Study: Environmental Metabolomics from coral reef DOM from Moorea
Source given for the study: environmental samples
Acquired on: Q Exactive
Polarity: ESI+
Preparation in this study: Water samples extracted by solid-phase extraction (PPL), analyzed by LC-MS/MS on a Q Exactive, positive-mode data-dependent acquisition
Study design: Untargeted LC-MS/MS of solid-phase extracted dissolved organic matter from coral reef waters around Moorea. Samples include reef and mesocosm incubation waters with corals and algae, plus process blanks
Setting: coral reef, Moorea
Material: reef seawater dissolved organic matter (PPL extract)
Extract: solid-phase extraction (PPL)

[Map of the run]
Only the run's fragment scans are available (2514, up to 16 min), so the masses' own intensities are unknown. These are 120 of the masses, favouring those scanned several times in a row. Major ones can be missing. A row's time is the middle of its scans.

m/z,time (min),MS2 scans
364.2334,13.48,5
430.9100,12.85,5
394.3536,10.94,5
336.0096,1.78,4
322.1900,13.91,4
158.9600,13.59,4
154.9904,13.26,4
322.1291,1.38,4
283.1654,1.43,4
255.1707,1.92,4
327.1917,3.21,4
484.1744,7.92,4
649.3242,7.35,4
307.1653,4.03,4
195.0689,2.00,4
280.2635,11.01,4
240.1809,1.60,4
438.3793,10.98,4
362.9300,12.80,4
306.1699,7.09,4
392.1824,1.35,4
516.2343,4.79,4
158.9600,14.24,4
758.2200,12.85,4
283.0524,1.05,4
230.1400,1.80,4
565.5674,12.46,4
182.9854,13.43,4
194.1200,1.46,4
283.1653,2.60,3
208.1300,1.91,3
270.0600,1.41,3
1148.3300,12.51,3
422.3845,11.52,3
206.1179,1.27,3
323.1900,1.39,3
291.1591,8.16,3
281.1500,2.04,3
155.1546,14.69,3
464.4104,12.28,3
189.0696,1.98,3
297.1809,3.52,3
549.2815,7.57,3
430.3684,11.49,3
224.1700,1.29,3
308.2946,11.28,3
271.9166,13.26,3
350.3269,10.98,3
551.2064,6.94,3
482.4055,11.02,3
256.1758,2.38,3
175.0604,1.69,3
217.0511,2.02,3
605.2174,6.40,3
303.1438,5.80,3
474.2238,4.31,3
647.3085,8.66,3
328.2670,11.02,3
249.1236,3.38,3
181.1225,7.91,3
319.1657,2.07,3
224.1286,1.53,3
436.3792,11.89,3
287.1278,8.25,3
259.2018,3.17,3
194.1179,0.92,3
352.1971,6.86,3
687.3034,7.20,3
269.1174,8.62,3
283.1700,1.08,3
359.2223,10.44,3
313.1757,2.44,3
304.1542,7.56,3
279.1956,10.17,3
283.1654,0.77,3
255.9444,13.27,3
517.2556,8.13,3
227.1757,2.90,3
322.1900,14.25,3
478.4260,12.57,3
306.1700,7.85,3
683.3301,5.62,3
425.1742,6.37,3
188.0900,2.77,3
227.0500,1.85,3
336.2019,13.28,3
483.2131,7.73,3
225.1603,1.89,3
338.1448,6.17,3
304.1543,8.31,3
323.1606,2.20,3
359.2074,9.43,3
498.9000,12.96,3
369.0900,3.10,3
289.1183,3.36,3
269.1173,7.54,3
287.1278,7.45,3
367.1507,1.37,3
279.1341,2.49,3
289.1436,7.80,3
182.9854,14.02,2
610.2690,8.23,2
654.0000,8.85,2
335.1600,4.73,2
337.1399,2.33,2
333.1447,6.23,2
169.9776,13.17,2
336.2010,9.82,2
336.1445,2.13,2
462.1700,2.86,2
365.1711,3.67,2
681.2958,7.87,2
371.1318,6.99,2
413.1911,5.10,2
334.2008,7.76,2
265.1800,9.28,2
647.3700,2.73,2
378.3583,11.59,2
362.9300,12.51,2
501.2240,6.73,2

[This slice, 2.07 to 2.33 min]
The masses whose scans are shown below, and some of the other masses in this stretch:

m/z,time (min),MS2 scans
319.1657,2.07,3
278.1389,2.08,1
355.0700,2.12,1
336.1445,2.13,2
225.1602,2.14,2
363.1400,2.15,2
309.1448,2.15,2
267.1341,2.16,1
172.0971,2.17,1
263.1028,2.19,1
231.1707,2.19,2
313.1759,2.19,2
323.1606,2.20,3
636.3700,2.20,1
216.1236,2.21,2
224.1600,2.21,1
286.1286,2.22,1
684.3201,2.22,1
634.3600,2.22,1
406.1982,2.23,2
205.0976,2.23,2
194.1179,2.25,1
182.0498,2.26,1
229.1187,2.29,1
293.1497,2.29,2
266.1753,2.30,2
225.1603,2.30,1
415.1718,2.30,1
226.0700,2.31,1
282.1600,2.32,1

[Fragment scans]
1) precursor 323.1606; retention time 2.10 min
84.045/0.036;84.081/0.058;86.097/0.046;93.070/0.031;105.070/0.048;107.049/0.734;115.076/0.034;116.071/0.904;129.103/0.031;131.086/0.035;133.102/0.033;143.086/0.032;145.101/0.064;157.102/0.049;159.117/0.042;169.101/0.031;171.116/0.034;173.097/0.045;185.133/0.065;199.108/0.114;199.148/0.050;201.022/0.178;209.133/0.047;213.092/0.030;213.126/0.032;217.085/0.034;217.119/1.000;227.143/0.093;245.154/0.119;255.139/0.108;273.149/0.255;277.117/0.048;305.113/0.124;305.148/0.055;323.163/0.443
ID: Ion C16H23N2O5+, likely [M+H]+ of C16H22N2O5; structure open.
Fragment ions:
  323.163 precursor
  217.119 C9H17N2O4+
  199.148 C15H19+
  199.108 C9H15N2O3+
  185.133 C14H17+
  173.097 C12H13O+
  159.117 C12H15+
  157.102 C12H13+
  145.101 C11H13+
  116.071 C5H10NO2+
  107.049 C7H7O+
  105.070 C8H9+
  86.097 C5H12N+
  84.081 C5H10N+

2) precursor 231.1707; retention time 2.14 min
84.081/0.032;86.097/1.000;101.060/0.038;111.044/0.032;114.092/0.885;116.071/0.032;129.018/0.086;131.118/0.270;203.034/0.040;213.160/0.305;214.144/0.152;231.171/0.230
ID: Ion C11H23N2O3+, likely [M+H]+ of C11H22N2O3; structure open.
Fragment ions:
  231.171 precursor
  214.144 C11H20NO3+ (NH3 lost)
  213.160 C11H21N2O2+ (H2O lost)
  131.118 C6H15N2O+
  114.092 C6H12NO+
  86.097 C5H12N+

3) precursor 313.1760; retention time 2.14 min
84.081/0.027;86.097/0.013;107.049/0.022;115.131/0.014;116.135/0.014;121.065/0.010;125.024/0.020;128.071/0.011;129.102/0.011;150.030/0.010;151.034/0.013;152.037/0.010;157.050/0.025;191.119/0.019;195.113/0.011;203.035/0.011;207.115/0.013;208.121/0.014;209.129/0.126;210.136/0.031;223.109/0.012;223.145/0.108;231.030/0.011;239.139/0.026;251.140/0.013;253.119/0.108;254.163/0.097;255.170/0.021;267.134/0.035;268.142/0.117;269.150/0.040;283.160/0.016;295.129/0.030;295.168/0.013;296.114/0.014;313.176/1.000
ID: Tentative composition C15H25N2O5+.
Fragment ions:
  313.176 precursor
  269.150 C13H21N2O4+ (C2H4O lost)
  268.142 C13H20N2O4+•
  267.134 C13H19N2O4+ (C2H6O lost)
  255.170 C13H23N2O3+ (C2H2O2 lost)
  254.163 C13H22N2O3+•
  253.119 C12H17N2O4+ (C3H8O lost)
  251.140 C13H19N2O3+ (C2H6O2 lost)
  239.139 C12H19N2O3+ (C3H6O2 lost)
  223.145 C12H19N2O2+ (C3H6O3 lost)
  223.109 C11H15N2O3+ (C4H10O2 lost)
  210.136 C11H18N2O2+•
  209.129 C11H17N2O2+
  208.121 C11H16N2O2+•
  195.113 C10H15N2O2+
  191.119 C11H15N2O+
  157.050 C7H9O4+
  129.102 C6H13N2O+
  128.071 C6H10NO2+
  125.024 C6H5O3+
  121.065 C8H9O+
  107.049 C7H7O+
  86.097 C5H12N+
  84.081 C5H10N+

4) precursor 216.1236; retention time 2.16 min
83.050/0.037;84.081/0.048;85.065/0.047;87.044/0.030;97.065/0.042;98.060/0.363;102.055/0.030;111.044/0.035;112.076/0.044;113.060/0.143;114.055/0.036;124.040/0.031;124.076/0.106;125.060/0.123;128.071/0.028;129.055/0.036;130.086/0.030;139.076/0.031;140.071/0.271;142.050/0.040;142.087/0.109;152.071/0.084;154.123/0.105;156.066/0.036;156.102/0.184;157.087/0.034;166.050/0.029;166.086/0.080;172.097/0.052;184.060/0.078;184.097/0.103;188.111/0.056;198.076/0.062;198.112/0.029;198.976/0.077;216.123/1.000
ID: Composition C10H18NO4+; not identified further.
Fragment ions:
  216.123 precursor
  198.112 C10H16NO3+ (H2O lost)
  184.097 C9H14NO3+ (CH4O lost)
  172.097 C8H14NO3+ (C2H4O lost)
  166.086 C9H12NO2+
  157.087 C8H13O3+ (C2H5NO lost)
  156.102 C8H14NO2+ (C2H4O2 lost)
  156.066 C7H10NO3+ (C3H8O lost)
  154.123 C9H16NO+ (CH2O3 lost)
  152.071 C8H10NO2+
  142.087 C7H12NO2+ (C3H6O2 lost)
  142.050 C6H8NO3+ (C4H10O lost)
  140.071 C7H10NO2+ (C3H8O2 lost)
  139.076 C8H11O2+ (C2H7NO2 lost)
  130.086 C6H12NO2+ (C4H6O2 lost)
  129.055 C6H9O3+ (C4H9NO lost)
  128.071 C6H10NO2+ (C4H8O2 lost)
  125.060 C7H9O2+ (C3H9NO2 lost)
  124.076 C7H10NO+ (C3H8O3 lost)
  114.055 C5H8NO2+
  113.060 C6H9O2+
  112.076 C6H10NO+
  111.044 C6H7O2+
  102.055 C4H8NO2+
  98.060 C5H8NO+
  97.065 C6H9O+
  87.044 C4H7O2+
  85.065 C5H9O+
  84.081 C5H10N+
  83.050 C5H7O+

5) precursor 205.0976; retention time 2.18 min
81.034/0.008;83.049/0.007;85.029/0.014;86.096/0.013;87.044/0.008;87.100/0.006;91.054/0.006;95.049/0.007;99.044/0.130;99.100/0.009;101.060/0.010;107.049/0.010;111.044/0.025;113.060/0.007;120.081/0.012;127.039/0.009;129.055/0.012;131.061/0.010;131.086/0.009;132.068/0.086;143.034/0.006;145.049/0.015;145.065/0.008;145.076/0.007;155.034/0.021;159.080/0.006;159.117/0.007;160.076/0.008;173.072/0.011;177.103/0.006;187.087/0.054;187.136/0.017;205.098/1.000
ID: Composition C11H13N2O2+; not identified further.
Fragment ions:
  205.098 precursor
  187.087 C11H11N2O+ (H2O lost)
  177.103 C10H13N2O+ (CO lost)
  160.076 C10H10NO+ (CH3NO lost)
  145.076 C9H9N2+ (C2H4O2 lost)
  145.065 C10H9O+ (CH4N2O lost)
  132.068 C8H8N2+•
  131.086 C10H11+ (CH2N2O2 lost)
  131.061 C8H7N2+ (C3H6O2 lost)
  120.081 C8H10N+ (C3H3NO2 lost)
  113.060 C6H9O2+ (C5H4N2 lost)
  111.044 C6H7O2+ (C5H6N2 lost)
  107.049 C7H7O+ (C4H6N2O lost)
  101.060 C5H9O2+
  99.044 C5H7O2+
  95.049 C6H7O+
  91.054 C7H7+
  87.044 C4H7O2+
  85.029 C4H5O2+
  83.049 C5H7O+
  81.034 C5H5O+

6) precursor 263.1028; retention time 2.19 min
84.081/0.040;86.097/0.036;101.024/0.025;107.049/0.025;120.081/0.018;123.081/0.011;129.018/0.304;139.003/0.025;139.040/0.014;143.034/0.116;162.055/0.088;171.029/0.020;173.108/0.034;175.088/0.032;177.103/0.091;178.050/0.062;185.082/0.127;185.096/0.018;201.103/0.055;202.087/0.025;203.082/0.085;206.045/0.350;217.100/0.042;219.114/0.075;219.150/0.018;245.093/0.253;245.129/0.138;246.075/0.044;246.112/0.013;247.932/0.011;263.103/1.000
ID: Composition C13H15N2O4+; not identified further.
Fragment ions:
  263.103 precursor
  246.075 C13H12NO4+ (NH3 lost)
  245.093 C13H13N2O3+ (H2O lost)
  206.045 C10H8NO4+ (C3H7N lost)
  203.082 C11H11N2O2+ (C2H4O2 lost)
  202.087 C12H12NO2+ (CH3NO2 lost)
  201.103 C12H13N2O+ (CH2O3 lost)
  185.082 C9H13O4+ (C4H2N2 lost)
  178.050 C9H8NO3+ (C4H7NO lost)
  177.103 C10H13N2O+ (C3H2O3 lost)
  173.108 C11H13N2+ (C2H2O4 lost)
  162.055 C9H8NO2+
  143.034 C6H7O4+
  139.040 C7H7O3+
  129.018 C5H5O4+
  120.081 C8H10N+
  107.049 C7H7O+
  101.024 C4H5O3+
  84.081 C5H10N+

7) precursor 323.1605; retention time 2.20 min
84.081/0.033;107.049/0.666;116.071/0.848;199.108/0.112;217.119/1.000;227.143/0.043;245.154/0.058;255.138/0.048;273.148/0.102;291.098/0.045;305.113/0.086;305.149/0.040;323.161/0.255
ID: Ion C16H23N2O5+, likely [M+H]+ of C16H22N2O5; structure open.
Fragment ions:
  323.161 precursor
  217.119 C9H17N2O4+
  199.108 C9H15N2O3+
  116.071 C5H10NO2+
  107.049 C7H7O+

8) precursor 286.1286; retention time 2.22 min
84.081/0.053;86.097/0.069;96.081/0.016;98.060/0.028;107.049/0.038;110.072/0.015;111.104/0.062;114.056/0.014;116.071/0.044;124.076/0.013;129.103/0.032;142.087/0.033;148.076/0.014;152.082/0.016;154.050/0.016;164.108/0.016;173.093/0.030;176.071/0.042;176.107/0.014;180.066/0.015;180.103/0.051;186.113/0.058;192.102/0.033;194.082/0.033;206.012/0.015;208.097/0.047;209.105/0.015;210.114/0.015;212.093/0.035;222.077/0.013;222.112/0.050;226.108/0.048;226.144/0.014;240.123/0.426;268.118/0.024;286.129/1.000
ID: Ion C13H20NO6+, likely [M+H]+ of C13H19NO6; structure open.
Ranked candidates for C13H19NO6 [M+H]+:
  COC1=C(N2CCCC2C(=O)O)CC(O)(CO)CC1=O (in silico) 0.12
  COC1=C(N2C(=O)CCC2CO)CC(O)(CO)CC1=O 0.06
  C#CCCCC(NC(CCCC(=O)O)C(=O)O)C(=O)O (in silico) 0.05
  not listed 0.77
Fragment ions:
  286.129 precursor
  268.118 C13H18NO5+ (H2O lost)
  240.123 C12H18NO4+ (CH2O2 lost)
  226.108 C11H16NO4+ (C2H4O2 lost)
  212.093 C10H14NO4+ (C3H6O2 lost)
  208.097 C11H14NO3+ (C2H6O3 lost)
  194.082 C10H12NO3+ (C3H8O3 lost)
  192.102 C11H14NO2+ (C2H6O4 lost)
  186.113 C9H16NO3+
  180.103 C10H14NO2+
  176.071 C10H10NO2+
  142.087 C7H12NO2+
  116.071 C5H10NO2+
  107.049 C7H7O+
  98.060 C5H8NO+
  86.097 C5H12N+
  84.081 C5H10N+

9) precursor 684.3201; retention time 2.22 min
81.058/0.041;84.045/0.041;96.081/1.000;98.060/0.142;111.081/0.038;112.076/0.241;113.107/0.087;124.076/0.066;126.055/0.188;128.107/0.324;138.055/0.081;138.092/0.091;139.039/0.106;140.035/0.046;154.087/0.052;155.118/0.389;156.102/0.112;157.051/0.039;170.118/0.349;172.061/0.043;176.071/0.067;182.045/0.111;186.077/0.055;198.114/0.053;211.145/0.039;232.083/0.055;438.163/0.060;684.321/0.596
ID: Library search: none. Formula: undetermined. By mass alone: 170.118 C9H16NO2+, 156.102 C8H14NO2+, 155.118 C8H15N2O+, 154.087 C8H12NO2+, 139.039 C7H7O3+, 138.092 C8H12NO+, 128.107 C7H14NO+, 126.055 C6H8NO2+, 124.076 C7H10NO+, 113.107 C6H13N2+, 112.076 C6H10NO+, 98.060 C5H8NO+, 96.081 C6H10N+.

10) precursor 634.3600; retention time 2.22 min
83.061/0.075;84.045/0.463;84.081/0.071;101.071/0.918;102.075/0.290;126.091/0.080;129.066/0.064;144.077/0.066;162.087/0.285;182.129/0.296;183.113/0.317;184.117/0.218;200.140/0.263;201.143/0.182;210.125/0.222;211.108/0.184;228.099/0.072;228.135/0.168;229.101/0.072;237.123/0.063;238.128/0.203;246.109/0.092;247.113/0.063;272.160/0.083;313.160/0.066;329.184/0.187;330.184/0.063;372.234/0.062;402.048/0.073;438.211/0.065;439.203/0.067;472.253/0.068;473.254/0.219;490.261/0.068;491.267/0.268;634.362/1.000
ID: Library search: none. Formula: undetermined. By mass alone: 144.077 C5H10N3O2+, 129.066 C5H9N2O2+, 126.091 C7H12NO+, 101.071 C4H9N2O+, 84.081 C5H10N+, 84.045 C4H6NO+, 83.061 C4H7N2+.

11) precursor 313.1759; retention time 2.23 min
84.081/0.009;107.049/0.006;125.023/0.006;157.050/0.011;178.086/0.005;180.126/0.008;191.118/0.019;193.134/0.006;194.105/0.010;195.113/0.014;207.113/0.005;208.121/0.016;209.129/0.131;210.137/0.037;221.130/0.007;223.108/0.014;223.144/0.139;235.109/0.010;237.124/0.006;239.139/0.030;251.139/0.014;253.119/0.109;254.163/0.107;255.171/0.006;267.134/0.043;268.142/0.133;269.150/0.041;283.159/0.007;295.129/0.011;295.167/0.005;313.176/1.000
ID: Tentative composition C15H25N2O5+.
Fragment ions:
  313.176 precursor
  269.150 C13H21N2O4+ (C2H4O lost)
  268.142 C13H20N2O4+•
  267.134 C13H19N2O4+ (C2H6O lost)
  255.171 C13H23N2O3+ (C2H2O2 lost)
  254.163 C13H22N2O3+•
  253.119 C12H17N2O4+ (C3H8O lost)
  251.139 C13H19N2O3+ (C2H6O2 lost)
  239.139 C12H19N2O3+ (C3H6O2 lost)
  237.124 C12H17N2O3+ (C3H8O2 lost)
  235.109 C12H15N2O3+
  223.144 C12H19N2O2+ (C3H6O3 lost)
  223.108 C11H15N2O3+ (C4H10O2 lost)
  210.137 C11H18N2O2+•
  209.129 C11H17N2O2+
  208.121 C11H16N2O2+•
  195.113 C10H15N2O2+
  193.134 C11H17N2O+
  191.118 C11H15N2O+
  157.050 C7H9O4+
  125.023 C6H5O3+
  107.049 C7H7O+
  84.081 C5H10N+

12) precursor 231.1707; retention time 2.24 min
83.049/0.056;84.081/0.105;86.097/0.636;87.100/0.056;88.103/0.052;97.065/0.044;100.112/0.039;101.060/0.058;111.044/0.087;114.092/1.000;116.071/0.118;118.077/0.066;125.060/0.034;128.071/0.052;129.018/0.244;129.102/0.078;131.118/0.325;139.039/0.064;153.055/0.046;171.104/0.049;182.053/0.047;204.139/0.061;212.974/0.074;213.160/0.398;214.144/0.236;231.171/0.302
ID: Ion C11H23N2O3+, likely [M+H]+ of C11H22N2O3; structure open.
Fragment ions:
  231.171 precursor
  214.144 C11H20NO3+ (NH3 lost)
  213.160 C11H21N2O2+ (H2O lost)
  131.118 C6H15N2O+
  129.102 C6H13N2O+
  128.071 C6H10NO2+
  116.071 C5H10NO2+
  114.092 C6H12NO+
  111.044 C6H7O2+
  101.060 C5H9O2+
  97.065 C6H9O+
  86.097 C5H12N+
  84.081 C5H10N+
  83.049 C5H7O+

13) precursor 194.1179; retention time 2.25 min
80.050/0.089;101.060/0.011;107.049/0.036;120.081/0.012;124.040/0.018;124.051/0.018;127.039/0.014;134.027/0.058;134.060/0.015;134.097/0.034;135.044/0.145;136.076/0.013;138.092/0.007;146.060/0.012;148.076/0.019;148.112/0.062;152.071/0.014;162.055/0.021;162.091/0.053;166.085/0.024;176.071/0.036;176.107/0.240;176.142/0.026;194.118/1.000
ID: Ion C11H16NO2+, likely [M+H]+ of C11H15NO2; structure open.
Fragment ions:
  194.118 precursor
  176.107 C11H14NO+ (H2O lost)
  162.091 C10H12NO+ (CH4O lost)
  152.071 C8H10NO2+ (C3H6 lost)
  148.112 C10H14N+ (CH2O2 lost)
  148.076 C9H10NO+ (C2H6O lost)
  146.060 C9H8NO+
  136.076 C8H10NO+ (C3H6O lost)
  135.044 C8H7O2+ (C3H9N lost)
  134.097 C9H12N+ (C2H4O2 lost)
  134.060 C8H8NO+ (C3H8O lost)
  124.040 C6H6NO2+ (C5H10 lost)
  120.081 C8H10N+ (C3H6O2 lost)
  107.049 C7H7O+ (C4H9NO lost)
  101.060 C5H9O2+ (C6H7N lost)
  80.050 C5H6N+

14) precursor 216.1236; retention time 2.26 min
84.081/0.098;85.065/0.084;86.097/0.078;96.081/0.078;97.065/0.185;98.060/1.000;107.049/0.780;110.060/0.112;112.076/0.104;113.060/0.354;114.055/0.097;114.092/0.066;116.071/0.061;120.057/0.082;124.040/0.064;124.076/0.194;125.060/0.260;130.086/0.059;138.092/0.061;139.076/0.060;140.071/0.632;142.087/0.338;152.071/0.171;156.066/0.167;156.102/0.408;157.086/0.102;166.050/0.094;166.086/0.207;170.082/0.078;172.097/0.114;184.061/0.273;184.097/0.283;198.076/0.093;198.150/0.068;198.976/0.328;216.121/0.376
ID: Composition C10H18NO4+; not identified further.
Fragment ions:
  216.121 precursor
  184.097 C9H14NO3+ (CH4O lost)
  172.097 C8H14NO3+ (C2H4O lost)
  170.082 C8H12NO3+ (C2H6O lost)
  166.086 C9H12NO2+
  157.086 C8H13O3+ (C2H5NO lost)
  156.102 C8H14NO2+ (C2H4O2 lost)
  156.066 C7H10NO3+ (C3H8O lost)
  152.071 C8H10NO2+
  142.087 C7H12NO2+ (C3H6O2 lost)
  140.071 C7H10NO2+ (C3H8O2 lost)
  139.076 C8H11O2+ (C2H7NO2 lost)
  138.092 C8H12NO+ (C2H6O3 lost)
  130.086 C6H12NO2+ (C4H6O2 lost)
  125.060 C7H9O2+ (C3H9NO2 lost)
  124.076 C7H10NO+ (C3H8O3 lost)
  116.071 C5H10NO2+
  114.092 C6H12NO+
  114.055 C5H8NO2+
  113.060 C6H9O2+
  112.076 C6H10NO+
  110.060 C6H8NO+
  107.049 C7H7O+
  98.060 C5H8NO+
  97.065 C6H9O+
  96.081 C6H10N+
  86.097 C5H12N+
  85.065 C5H9O+
  84.081 C5H10N+

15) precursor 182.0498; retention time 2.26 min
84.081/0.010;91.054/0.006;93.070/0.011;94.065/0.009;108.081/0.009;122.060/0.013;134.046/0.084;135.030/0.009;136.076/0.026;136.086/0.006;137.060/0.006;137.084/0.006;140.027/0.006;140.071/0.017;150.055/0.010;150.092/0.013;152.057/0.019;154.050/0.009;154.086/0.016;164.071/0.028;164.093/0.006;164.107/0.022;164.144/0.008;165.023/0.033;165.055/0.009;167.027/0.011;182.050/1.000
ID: Ion C6H8N5S+, likely [M+H]+ of C6H7N5S; structure open.

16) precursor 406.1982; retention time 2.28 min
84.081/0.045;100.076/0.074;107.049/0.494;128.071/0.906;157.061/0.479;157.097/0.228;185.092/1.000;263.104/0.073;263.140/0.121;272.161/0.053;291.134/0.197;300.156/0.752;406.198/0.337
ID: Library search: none. Ranked ion formulas (unconfirmed): C20H28N3O6+ 0.62. The first would be C20H27N3O6 as [M+H]+. If C20H28N3O6+: assigned product ions: 300.156 C13H22N3O5+, 291.134 C15H19N2O4+, 272.161 C12H22N3O4+, 263.140 C14H19N2O3+, 263.104 C13H15N2O4+, 185.092 C8H13N2O3+, 157.097 C7H13N2O2+, 157.061 C6H9N2O3+, 128.071 C6H10NO2+, 107.049 C7H7O+, 100.076 C5H10NO+, 84.081 C5H10N+.

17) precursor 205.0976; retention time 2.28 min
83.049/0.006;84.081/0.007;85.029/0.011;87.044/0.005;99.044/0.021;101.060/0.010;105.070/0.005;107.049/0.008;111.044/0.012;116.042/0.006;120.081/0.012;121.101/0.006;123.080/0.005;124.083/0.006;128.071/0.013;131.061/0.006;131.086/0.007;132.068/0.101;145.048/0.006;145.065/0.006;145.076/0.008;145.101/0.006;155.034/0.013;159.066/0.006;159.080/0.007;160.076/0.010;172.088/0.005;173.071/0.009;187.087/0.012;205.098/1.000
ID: Composition C11H13N2O2+; not identified further.
Fragment ions:
  205.098 precursor
  187.087 C11H11N2O+ (H2O lost)
  173.071 C10H9N2O+ (CH4O lost)
  160.076 C10H10NO+ (CH3NO lost)
  145.076 C9H9N2+ (C2H4O2 lost)
  145.065 C10H9O+ (CH4N2O lost)
  132.068 C8H8N2+•
  131.086 C10H11+ (CH2N2O2 lost)
  131.061 C8H7N2+ (C3H6O2 lost)
  128.071 C6H10NO2+ (C5H3N lost)
  123.080 C8H11O+ (C3H2N2O lost)
  121.101 C9H13+ (C2N2O2 lost)
  120.081 C8H10N+ (C3H3NO2 lost)
  111.044 C6H7O2+ (C5H6N2 lost)
  107.049 C7H7O+ (C4H6N2O lost)
  105.070 C8H9+
  101.060 C5H9O2+
  99.044 C5H7O2+
  87.044 C4H7O2+
  85.029 C4H5O2+
  84.081 C5H10N+
  83.049 C5H7O+

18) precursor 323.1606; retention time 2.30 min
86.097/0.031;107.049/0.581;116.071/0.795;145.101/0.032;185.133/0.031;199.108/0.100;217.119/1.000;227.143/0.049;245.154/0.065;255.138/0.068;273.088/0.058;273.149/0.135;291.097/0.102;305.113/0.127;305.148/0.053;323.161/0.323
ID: Ion C16H23N2O5+, likely [M+H]+ of C16H22N2O5; structure open.
Fragment ions:
  323.161 precursor
  217.119 C9H17N2O4+
  199.108 C9H15N2O3+
  116.071 C5H10NO2+
  107.049 C7H7O+

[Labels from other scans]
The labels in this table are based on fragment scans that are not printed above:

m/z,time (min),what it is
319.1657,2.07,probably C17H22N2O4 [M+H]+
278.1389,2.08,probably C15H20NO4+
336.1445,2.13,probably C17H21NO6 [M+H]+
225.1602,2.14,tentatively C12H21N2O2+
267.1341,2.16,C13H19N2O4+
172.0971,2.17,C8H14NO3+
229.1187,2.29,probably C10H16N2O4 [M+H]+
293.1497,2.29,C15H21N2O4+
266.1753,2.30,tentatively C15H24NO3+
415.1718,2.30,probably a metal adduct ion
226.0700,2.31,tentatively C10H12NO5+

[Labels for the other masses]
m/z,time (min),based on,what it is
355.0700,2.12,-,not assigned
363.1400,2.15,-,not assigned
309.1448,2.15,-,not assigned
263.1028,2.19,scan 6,C13H15N2O4+
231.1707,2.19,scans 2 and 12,probably C11H22N2O3 [M+H]+
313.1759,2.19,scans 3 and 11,tentatively C15H25N2O5+
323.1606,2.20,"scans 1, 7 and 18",probably C16H22N2O5 [M+H]+
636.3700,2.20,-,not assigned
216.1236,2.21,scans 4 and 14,C10H18NO4+
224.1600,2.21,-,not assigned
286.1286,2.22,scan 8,probably C13H19NO6 [M+H]+
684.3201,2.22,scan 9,not assigned
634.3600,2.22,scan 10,not assigned
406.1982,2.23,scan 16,not assigned
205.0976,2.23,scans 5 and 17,C11H13N2O2+
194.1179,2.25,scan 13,probably C11H15NO2 [M+H]+
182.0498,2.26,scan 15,probably C6H7N5S [M+H]+
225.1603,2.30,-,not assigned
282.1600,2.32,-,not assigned